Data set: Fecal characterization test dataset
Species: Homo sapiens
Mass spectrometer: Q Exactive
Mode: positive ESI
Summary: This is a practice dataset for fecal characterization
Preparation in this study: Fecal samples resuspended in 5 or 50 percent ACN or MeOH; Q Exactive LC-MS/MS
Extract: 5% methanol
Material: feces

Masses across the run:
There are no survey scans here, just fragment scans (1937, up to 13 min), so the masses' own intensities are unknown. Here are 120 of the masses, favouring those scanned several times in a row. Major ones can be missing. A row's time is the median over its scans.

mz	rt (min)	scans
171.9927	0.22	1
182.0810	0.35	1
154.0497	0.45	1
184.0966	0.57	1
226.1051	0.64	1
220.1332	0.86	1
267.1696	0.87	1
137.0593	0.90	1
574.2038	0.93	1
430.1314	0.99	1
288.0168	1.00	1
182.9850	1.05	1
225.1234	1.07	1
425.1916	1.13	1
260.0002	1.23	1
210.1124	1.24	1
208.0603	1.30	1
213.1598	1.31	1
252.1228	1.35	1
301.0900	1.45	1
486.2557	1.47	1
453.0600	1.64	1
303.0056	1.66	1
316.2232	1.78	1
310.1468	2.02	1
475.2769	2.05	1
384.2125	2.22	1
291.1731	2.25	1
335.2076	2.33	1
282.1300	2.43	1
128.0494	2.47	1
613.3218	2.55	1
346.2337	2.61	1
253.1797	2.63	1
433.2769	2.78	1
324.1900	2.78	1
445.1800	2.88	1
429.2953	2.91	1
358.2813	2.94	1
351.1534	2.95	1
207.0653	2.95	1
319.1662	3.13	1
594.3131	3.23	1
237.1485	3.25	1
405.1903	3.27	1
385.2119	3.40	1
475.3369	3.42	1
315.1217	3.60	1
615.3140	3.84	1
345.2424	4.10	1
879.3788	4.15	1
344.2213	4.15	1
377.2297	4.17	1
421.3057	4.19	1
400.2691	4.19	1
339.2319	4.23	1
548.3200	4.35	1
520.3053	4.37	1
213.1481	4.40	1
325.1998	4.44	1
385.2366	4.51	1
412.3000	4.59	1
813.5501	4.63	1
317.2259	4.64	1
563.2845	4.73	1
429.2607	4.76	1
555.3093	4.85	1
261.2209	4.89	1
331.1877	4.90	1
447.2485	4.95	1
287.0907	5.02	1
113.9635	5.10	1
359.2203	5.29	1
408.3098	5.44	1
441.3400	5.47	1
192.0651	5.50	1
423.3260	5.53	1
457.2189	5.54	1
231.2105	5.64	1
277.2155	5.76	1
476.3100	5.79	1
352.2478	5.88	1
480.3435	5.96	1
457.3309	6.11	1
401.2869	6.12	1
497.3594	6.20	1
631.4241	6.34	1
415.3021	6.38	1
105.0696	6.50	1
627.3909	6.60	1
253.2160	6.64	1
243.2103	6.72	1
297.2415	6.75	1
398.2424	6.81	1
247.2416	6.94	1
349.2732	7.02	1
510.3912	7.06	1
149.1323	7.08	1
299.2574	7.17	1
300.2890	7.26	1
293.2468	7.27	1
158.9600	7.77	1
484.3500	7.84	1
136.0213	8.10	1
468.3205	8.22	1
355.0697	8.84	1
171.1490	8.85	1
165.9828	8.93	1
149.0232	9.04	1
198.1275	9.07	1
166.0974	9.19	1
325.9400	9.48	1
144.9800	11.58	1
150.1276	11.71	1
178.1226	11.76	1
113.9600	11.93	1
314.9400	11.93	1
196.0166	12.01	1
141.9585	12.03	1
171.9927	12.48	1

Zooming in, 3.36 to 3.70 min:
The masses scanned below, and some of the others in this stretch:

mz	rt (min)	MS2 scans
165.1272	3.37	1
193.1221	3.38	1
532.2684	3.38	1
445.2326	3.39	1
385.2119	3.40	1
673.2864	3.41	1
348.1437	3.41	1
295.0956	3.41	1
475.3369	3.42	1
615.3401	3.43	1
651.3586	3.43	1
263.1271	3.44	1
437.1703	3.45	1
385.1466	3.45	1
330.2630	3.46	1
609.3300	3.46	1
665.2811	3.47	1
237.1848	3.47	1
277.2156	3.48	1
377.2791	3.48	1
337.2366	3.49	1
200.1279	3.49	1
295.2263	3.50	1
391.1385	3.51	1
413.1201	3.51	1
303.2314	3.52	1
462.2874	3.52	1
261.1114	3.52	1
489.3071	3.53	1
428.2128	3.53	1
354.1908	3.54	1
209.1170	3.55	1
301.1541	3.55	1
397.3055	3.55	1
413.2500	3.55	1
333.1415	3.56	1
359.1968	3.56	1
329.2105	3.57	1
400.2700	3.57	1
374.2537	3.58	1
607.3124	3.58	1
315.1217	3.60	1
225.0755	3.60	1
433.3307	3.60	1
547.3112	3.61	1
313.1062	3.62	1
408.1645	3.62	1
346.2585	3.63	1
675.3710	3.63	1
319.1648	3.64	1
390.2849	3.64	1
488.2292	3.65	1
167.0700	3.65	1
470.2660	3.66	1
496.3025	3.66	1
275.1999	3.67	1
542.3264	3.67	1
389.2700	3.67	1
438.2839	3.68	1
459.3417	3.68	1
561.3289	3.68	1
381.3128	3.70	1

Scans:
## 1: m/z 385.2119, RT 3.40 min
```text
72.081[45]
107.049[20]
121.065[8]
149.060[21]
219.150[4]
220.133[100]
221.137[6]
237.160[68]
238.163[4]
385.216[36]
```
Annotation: Composition C22H29N2O4+; not identified further. Confidence 0.98.
Peaks: 385.216: C22H29N2O4+ (precursor); 237.160: C13H21N2O2+; 220.133: C13H18NO2+; 219.150: C13H19N2O+; 149.060: C9H9O2+; 121.065: C8H9O+; 107.049: C7H7O+; 72.081: C4H10N+

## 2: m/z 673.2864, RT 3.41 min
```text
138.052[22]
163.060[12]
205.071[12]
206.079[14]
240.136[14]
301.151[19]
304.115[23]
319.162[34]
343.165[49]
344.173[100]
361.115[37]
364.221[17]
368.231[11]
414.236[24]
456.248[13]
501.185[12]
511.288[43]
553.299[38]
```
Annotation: Best ion formula, uncertain: C34H42N4NaO9+. This scan alone may not settle the call. Confidence 0.61.
Peaks: 414.236: C21H33N3NaO4+; 368.231: C20H31N3NaO2+; 364.221: C17H31N3NaO4+; 344.173: C20H23N3NaO+; 343.165: C19H23N2O4+; 319.162: C15H24N2NaO4+; 301.151: C12H21N4O5+; 240.136: C14H19NNaO+; 206.079: C9H13NNaO3+; 205.071: C8H13O6+; 163.060: C6H11O5+; 138.052: C5H9NNaO2+

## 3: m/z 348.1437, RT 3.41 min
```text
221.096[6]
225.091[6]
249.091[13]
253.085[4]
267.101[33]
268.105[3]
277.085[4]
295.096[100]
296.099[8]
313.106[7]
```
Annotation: Composition C18H22NO6+; not identified further. Confidence 0.99.
Peaks: 313.106: C18H17O5+ loss of H2O + NH3; 295.096: C18H15O4+ loss of 2 H2O + NH3; 277.085: C18H13O3+; 267.101: C17H15O3+; 249.091: C17H13O2+; 225.091: C15H13O2+; 221.096: C16H13O+

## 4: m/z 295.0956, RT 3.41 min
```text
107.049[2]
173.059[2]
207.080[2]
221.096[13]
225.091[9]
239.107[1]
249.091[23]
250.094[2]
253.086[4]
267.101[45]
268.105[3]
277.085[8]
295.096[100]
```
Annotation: Composition C18H15O4+; not identified further. Confidence 1.00.
Peaks: 295.096: C18H15O4+ (precursor); 277.085: C18H13O3+ loss of H2O; 267.101: C17H15O3+ loss of CO; 253.086: C16H13O3+ loss of C2H2O; 249.091: C17H13O2+ loss of CH2O2; 225.091: C15H13O2+ loss of C3H2O2; 221.096: C16H13O+ loss of C2H2O3; 207.080: C15H11O+ loss of C3H4O3; 107.049: C7H7O+

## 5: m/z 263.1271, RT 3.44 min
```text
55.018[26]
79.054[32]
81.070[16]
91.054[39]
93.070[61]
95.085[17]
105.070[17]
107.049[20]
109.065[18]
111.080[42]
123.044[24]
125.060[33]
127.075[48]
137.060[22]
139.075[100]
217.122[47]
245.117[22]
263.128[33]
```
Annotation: Composition C15H19O4+; not identified further. Confidence 1.00.
Peaks: 263.128: C15H19O4+ (precursor); 245.117: C15H17O3+ loss of H2O; 217.122: C14H17O2+ loss of CH2O2; 139.075: C8H11O2+; 137.060: C8H9O2+; 127.075: C7H11O2+; 125.060: C7H9O2+; 123.044: C7H7O2+; 111.080: C7H11O+; 109.065: C7H9O+; 107.049: C7H7O+; 105.070: C8H9+; 95.085: C7H11+; 93.070: C7H9+; 91.054: C7H7+; 81.070: C6H9+; 79.054: C6H7+; 55.018: C3H3O+

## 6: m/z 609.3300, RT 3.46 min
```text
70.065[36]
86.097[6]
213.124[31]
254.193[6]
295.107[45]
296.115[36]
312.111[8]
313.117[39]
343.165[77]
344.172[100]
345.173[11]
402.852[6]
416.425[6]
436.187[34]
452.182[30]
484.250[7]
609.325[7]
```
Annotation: Small ions: 86.097 C5H12N+, 70.065 C4H8N+.

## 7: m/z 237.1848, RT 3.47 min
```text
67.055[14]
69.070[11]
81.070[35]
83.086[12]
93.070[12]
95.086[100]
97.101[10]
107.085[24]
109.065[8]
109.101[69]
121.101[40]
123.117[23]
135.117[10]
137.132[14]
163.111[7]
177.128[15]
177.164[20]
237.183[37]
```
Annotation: C15H25O2+; most likely C15H24O2 as [M+H]+. No structure assigned. Confidence 0.85.
Peaks: 237.183: C15H25O2+ (precursor); 177.164: C13H21+ loss of C2H4O2; 177.128: C12H17O+ loss of C3H8O; 163.111: C11H15O+ loss of C4H10O; 137.132: C10H17+; 135.117: C10H15+; 123.117: C9H15+; 121.101: C9H13+; 109.101: C8H13+; 109.065: C7H9O+; 107.085: C8H11+; 97.101: C7H13+; 95.086: C7H11+; 93.070: C7H9+; 83.086: C6H11+; 81.070: C6H9+; 69.070: C5H9+; 67.055: C5H7+

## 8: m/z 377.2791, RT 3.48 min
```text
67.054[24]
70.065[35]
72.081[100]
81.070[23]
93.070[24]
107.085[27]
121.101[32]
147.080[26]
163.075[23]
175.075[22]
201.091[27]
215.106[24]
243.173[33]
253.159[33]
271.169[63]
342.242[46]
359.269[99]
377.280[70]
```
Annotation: C22H37N2O3+; most likely C22H36N2O3 as [M+H]+. No structure assigned. Confidence 0.93.
Peaks: 377.280: C22H37N2O3+ (precursor); 359.269: C22H35N2O2+ loss of H2O; 342.242: C22H32NO2+ loss of H2O + NH3; 243.173: C17H23O+; 201.091: C13H13O2+; 175.075: C11H11O2+; 163.075: C10H11O2+; 147.080: C10H11O+; 121.101: C9H13+; 107.085: C8H11+; 93.070: C7H9+; 81.070: C6H9+; 72.081: C4H10N+; 70.065: C4H8N+; 67.054: C5H7+

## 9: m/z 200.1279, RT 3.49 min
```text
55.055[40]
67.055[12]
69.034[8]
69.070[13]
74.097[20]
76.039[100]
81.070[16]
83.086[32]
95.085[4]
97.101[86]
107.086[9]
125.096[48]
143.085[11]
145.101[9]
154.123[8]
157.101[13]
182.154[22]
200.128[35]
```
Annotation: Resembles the [M+H-H2O]+ spectrum of 3-hydroxylauroyl glycine (CCCCCCCCCC(O)CC(=O)NCC(=O)O, m/z 256.1907); the precursor differs by -C4H8. (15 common, 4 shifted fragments) Ion formula C10H18NO3+. The link is tentative.
Peaks: 200.128: C10H18NO3+ (precursor); 154.123: C9H16NO+ loss of CH2O2; 125.096: C8H13O+ loss of C2H5NO2; 107.086: C8H11+ loss of C2H7NO3; 97.101: C7H13+; 95.085: C7H11+; 83.086: C6H11+; 81.070: C6H9+; 76.039: C2H6NO2+; 69.070: C5H9+; 69.034: C4H5O+; 67.055: C5H7+; 55.055: C4H7+

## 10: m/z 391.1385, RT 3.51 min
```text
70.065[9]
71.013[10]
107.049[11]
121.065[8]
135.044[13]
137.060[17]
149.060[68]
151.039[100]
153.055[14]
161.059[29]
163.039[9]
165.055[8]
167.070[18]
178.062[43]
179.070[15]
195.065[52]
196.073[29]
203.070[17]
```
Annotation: Composition C20H23O8+; not identified further. Confidence 1.00.
Peaks: 203.070: C12H11O3+; 196.073: C10H12O4+•; 195.065: C10H11O4+; 179.070: C10H11O3+; 178.062: C10H10O3+•; 167.070: C9H11O3+; 165.055: C9H9O3+; 163.039: C9H7O3+; 161.059: C10H9O2+; 153.055: C8H9O3+; 151.039: C8H7O3+; 149.060: C9H9O2+; 137.060: C8H9O2+; 135.044: C8H7O2+; 121.065: C8H9O+; 107.049: C7H7O+; 71.013: C3H3O2+

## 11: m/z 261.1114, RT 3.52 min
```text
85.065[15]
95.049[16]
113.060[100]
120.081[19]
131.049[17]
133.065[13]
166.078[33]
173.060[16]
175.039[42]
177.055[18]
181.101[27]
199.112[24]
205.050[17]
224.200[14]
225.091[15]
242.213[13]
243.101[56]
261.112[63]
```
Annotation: Formula only (level 4): ion C15H17O4+; adduct uncertain.
Peaks: 261.112: C15H17O4+ (precursor); 243.101: C15H15O3+ loss of H2O; 225.091: C15H13O2+ loss of 2 H2O; 205.050: C11H9O4+ loss of C4H8; 199.112: C14H15O+ loss of CH2O3; 181.101: C14H13+ loss of CH4O4; 177.055: C10H9O3+ loss of C5H8O; 175.039: C10H7O3+ loss of C5H10O; 173.060: C11H9O2+ loss of C4H8O2; 166.078: C13H10+•; 133.065: C9H9O+; 131.049: C9H7O+; 113.060: C6H9O2+; 95.049: C6H7O+; 85.065: C5H9O+

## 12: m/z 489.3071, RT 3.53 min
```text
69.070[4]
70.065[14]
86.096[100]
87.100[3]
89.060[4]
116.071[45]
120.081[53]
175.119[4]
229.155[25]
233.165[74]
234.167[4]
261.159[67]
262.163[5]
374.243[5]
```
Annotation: C26H41N4O5+; most likely C26H40N4O5 as [M+H]+. No structure assigned. Confidence 0.99. Likely class: Polypeptides.
Structure candidates for C26H40N4O5 [M+H]+, most likely first: 9% CCC(C)C(N)C(=O)NC(Cc1ccccc1)C(=O)NC(C(=O)N1CCCC1C(=O)O)C(C)CC (in silico); 3% CCC(C)C(N)C(=O)NC(Cc1ccccc1)C(=O)NC(CC(C)C)C(=O)N1CCCC1C(=O)O (in silico); 3% CCC(C)C(NC(=O)C(Cc1ccccc1)NC(=O)C(N)CC(C)C)C(=O)N1CCCC1C(=O)O (in silico); 85% not listed
Peaks: 374.243: C21H32N3O3+; 261.159: C15H21N2O2+; 233.165: C14H21N2O+; 229.155: C11H21N2O3+; 175.119: C6H15N4O2+; 120.081: C8H10N+; 116.071: C5H10NO2+; 86.096: C5H12N+; 70.065: C4H8N+

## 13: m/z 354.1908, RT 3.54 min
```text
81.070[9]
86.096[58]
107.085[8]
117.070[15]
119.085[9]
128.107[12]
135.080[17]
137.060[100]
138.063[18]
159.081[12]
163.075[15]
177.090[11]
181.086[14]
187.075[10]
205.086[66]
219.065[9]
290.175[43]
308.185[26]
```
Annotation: C18H28NO6+; most likely C18H27NO6 as [M+H]+. No structure assigned. Confidence 0.82.
Peaks: 308.185: C17H26NO4+ loss of CH2O2; 290.175: C17H24NO3+ loss of CH2O2 + H2O; 205.086: C12H13O3+; 187.075: C12H11O2+; 181.086: C10H13O3+; 177.090: C11H13O2+; 163.075: C10H11O2+; 159.081: C11H11O+; 137.060: C8H9O2+; 135.080: C9H11O+; 128.107: C7H14NO+; 119.085: C9H11+; 117.070: C9H9+; 107.085: C8H11+; 86.096: C5H12N+; 81.070: C6H9+

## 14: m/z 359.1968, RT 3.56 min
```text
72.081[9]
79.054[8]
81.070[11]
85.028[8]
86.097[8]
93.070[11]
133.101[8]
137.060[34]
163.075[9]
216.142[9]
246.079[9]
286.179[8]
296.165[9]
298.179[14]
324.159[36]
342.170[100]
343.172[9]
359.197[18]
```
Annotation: Formula only (level 4): C20H26N2O4, [M+H]+.
Peaks: 359.197: C20H27N2O4+ (precursor); 342.170: C20H24NO4+ loss of NH3; 324.159: C20H22NO3+ loss of H2O + NH3; 298.179: C19H24NO2+ loss of CH3NO2; 296.165: C19H22NO2+ loss of CH5NO2; 286.179: C18H24NO2+ loss of C2H3NO2; 163.075: C10H11O2+; 137.060: C8H9O2+; 133.101: C10H13+; 93.070: C7H9+; 86.097: C5H12N+; 85.028: C4H5O2+; 81.070: C6H9+; 79.054: C6H7+; 72.081: C4H10N+

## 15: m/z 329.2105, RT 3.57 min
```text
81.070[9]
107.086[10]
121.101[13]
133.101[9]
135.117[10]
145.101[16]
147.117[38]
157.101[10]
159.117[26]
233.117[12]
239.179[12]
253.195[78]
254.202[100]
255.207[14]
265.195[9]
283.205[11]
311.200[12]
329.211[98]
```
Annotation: Composition C21H29O3+; not identified further. Confidence 1.00.
Peaks: 329.211: C21H29O3+ (precursor); 311.200: C21H27O2+ loss of H2O; 283.205: C20H27O+ loss of CH2O2; 265.195: C20H25+ loss of CH2O2 + H2O; 254.202: C19H26+•; 253.195: C19H25+ loss of C2H4O3; 239.179: C18H23+ loss of C3H6O3; 233.117: C14H17O3+ loss of C7H12; 159.117: C12H15+; 157.101: C12H13+; 147.117: C11H15+; 145.101: C11H13+; 135.117: C10H15+; 133.101: C10H13+; 121.101: C9H13+; 107.086: C8H11+; 81.070: C6H9+

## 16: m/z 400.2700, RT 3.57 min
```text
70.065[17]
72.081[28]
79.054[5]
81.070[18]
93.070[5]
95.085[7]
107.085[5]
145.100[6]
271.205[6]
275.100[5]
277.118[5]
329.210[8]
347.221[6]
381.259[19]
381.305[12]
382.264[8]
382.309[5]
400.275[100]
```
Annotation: Small ions: 107.085 C8H11+, 95.085 C7H11+, 93.070 C7H9+, 81.070 C6H9+, 79.054 C6H7+, 72.081 C4H10N+, 70.065 C4H8N+.

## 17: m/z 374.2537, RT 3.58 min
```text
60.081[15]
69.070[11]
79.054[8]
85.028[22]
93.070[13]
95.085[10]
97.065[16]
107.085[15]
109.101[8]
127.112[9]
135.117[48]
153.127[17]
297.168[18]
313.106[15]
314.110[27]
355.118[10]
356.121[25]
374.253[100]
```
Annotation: [M+H]+ of CAR 12:1;O2, C19H35NO6 (rule-based lipid annotation).
Peaks: 374.253: C19H36NO6+ (precursor); 297.168: C16H25O5+; 153.127: C10H17O+; 135.117: C10H15+; 127.112: C8H15O+; 109.101: C8H13+; 107.085: C8H11+; 97.065: C6H9O+; 95.085: C7H11+; 93.070: C7H9+; 85.028: C4H5O2+; 79.054: C6H7+; 69.070: C5H9+; 60.081: C3H10N+

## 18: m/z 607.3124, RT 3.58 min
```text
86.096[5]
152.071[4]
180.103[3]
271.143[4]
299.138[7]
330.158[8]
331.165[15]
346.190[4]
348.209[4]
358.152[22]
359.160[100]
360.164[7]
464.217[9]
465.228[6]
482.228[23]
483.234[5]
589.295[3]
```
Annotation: C33H43N4O7+; most likely C33H42N4O7 as [M+H]+. No structure assigned. Confidence 0.92.
Peaks: 482.228: C26H32N3O6+; 465.228: C28H33O6+; 464.217: C26H30N3O5+; 359.160: C19H23N2O5+; 358.152: C19H22N2O5+•; 331.165: C18H23N2O4+; 299.138: C17H19N2O3+; 271.143: C16H19N2O2+; 86.096: C5H12N+

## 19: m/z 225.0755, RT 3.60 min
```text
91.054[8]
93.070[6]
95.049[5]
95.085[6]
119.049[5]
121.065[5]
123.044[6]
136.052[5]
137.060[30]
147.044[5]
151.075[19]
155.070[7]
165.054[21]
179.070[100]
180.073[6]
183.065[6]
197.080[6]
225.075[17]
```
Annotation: Composition C11H13O5+; not identified further. Confidence 1.00.
Peaks: 225.075: C11H13O5+ (precursor); 197.080: C10H13O4+ loss of CO; 183.065: C9H11O4+ loss of C2H2O; 179.070: C10H11O3+ loss of CH2O2; 165.054: C9H9O3+ loss of C2H4O2; 155.070: C8H11O3+ loss of C3H2O2; 151.075: C9H11O2+ loss of C2H2O3; 147.044: C9H7O2+ loss of C2H6O3; 137.060: C8H9O2+ loss of C3H4O3; 123.044: C7H7O2+; 121.065: C8H9O+; 119.049: C8H7O+; 95.085: C7H11+; 95.049: C6H7O+; 93.070: C7H9+; 91.054: C7H7+

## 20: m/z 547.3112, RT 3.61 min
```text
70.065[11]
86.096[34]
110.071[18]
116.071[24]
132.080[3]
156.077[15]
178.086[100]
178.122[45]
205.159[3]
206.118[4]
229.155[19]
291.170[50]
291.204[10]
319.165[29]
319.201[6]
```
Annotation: C28H43N4O7+; most likely C28H42N4O7 as [M+H]+. No structure assigned. Confidence 0.93.
Peaks: 319.201: C18H27N2O3+; 319.165: C17H23N2O4+; 291.170: C16H23N2O3+; 229.155: C11H21N2O3+; 178.122: C11H16NO+; 178.086: C10H12NO2+; 156.077: C6H10N3O2+; 116.071: C5H10NO2+; 110.071: C5H8N3+; 86.096: C5H12N+; 70.065: C4H8N+

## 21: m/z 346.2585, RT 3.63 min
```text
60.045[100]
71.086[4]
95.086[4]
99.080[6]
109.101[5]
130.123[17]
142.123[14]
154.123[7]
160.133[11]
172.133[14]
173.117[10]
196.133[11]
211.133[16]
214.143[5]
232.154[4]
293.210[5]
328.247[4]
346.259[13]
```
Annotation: Composition C18H36NO5+; not identified further. Another ion of the same compound would help confirm this. Confidence 0.93.
Peaks: 346.259: C18H36NO5+ (precursor); 293.210: C18H29O3+ loss of 2 H2O + NH3; 214.143: C11H20NO3+; 173.117: C9H17O3+; 172.133: C9H18NO2+; 160.133: C8H18NO2+; 154.123: C9H16NO+; 142.123: C8H16NO+; 130.123: C7H16NO+; 109.101: C8H13+; 99.080: C6H11O+; 60.045: C2H6NO+

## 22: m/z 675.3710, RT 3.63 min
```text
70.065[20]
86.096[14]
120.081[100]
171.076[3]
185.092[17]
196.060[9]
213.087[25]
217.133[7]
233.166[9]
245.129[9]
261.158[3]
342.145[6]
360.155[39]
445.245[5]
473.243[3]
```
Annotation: C33H51N6O9+; most likely C33H50N6O9 as [M+H]+. No structure assigned. Confidence 0.98.
Peaks: 360.155: C18H22N3O5+; 342.145: C18H20N3O4+; 245.129: C14H17N2O2+; 233.166: C14H21N2O+; 217.133: C13H17N2O+; 213.087: C9H13N2O4+; 196.060: C9H10NO4+; 185.092: C8H13N2O3+; 120.081: C8H10N+; 86.096: C5H12N+; 70.065: C4H8N+

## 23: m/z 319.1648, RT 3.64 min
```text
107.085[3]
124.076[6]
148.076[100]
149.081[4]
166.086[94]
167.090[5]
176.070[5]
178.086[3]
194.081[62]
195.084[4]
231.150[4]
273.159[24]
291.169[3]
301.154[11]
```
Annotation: Composition C17H23N2O4+; not identified further. Confidence 1.00.
Peaks: 301.154: C17H21N2O3+ loss of H2O; 273.159: C16H21N2O2+ loss of CH2O2; 194.081: C10H12NO3+; 176.070: C10H10NO2+; 166.086: C9H12NO2+; 148.076: C9H10NO+; 124.076: C7H10NO+

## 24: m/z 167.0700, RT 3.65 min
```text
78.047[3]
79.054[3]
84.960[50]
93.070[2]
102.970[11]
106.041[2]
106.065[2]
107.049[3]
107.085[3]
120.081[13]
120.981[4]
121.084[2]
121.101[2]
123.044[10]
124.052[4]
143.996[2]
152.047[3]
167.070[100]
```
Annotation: Small ions: 123.044 C7H7O2+, 107.085 C8H11+, 107.049 C7H7O+, 79.054 C6H7+.

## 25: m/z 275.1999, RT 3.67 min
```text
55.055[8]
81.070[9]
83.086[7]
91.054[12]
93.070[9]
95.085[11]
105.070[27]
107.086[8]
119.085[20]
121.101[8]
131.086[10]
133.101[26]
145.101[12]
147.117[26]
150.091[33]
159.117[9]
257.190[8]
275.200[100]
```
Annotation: Composition C18H27O2+; not identified further. Confidence 1.00.
Peaks: 275.200: C18H27O2+ (precursor); 257.190: C18H25O+ loss of H2O; 159.117: C12H15+; 147.117: C11H15+; 145.101: C11H13+; 133.101: C10H13+; 131.086: C10H11+; 121.101: C9H13+; 119.085: C9H11+; 107.086: C8H11+; 105.070: C8H9+; 95.085: C7H11+; 93.070: C7H9+; 91.054: C7H7+; 83.086: C6H11+; 81.070: C6H9+; 55.055: C4H7+

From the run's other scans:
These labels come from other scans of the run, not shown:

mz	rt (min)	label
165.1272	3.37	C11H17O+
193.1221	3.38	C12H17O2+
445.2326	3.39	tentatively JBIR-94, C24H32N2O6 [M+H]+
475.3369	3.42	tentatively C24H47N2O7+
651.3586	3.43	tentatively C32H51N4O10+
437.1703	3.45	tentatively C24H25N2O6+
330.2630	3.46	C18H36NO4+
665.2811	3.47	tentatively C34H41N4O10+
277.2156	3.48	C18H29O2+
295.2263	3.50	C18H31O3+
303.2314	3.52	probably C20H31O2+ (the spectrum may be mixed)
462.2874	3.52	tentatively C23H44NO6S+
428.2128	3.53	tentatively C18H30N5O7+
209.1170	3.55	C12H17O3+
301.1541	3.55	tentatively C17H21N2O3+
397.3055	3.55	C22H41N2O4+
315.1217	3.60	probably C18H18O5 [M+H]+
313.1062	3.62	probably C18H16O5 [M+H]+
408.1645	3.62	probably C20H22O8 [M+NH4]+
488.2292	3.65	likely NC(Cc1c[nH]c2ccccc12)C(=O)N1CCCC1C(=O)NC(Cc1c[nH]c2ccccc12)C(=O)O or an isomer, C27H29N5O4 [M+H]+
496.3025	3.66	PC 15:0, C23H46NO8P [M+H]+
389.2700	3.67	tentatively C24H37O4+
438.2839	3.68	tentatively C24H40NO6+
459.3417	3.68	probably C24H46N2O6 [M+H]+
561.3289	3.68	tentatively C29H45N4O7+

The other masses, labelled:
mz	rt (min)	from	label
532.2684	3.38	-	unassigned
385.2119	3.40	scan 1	C22H29N2O4+
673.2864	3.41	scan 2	tentatively C34H42N4NaO9+
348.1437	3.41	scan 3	C18H22NO6+
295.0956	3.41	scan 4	C18H15O4+
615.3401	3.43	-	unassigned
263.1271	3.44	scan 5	C15H19O4+
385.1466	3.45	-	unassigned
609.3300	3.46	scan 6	unassigned
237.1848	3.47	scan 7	probably C15H24O2 [M+H]+
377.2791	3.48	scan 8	probably C22H36N2O3 [M+H]+
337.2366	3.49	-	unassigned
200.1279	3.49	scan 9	C10H18NO3+
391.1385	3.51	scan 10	C20H23O8+
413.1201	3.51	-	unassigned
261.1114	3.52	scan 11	C15H17O4+
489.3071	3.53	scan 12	probably C26H40N4O5 [M+H]+
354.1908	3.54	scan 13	probably C18H27NO6 [M+H]+
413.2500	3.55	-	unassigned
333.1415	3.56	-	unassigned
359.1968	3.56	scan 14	probably C20H26N2O4 [M+H]+
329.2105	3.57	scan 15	C21H29O3+
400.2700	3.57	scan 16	unassigned
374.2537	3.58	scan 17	CAR 12:1;O2, C19H35NO6 [M+H]+
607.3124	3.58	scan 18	probably C33H42N4O7 [M+H]+
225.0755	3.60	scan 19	C11H13O5+
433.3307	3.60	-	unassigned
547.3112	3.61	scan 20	probably C28H42N4O7 [M+H]+
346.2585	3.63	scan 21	probably C18H36NO5+
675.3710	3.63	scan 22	probably C33H50N6O9 [M+H]+
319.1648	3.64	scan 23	C17H23N2O4+
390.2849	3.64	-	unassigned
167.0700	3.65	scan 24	unassigned
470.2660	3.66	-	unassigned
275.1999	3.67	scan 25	C18H27O2+
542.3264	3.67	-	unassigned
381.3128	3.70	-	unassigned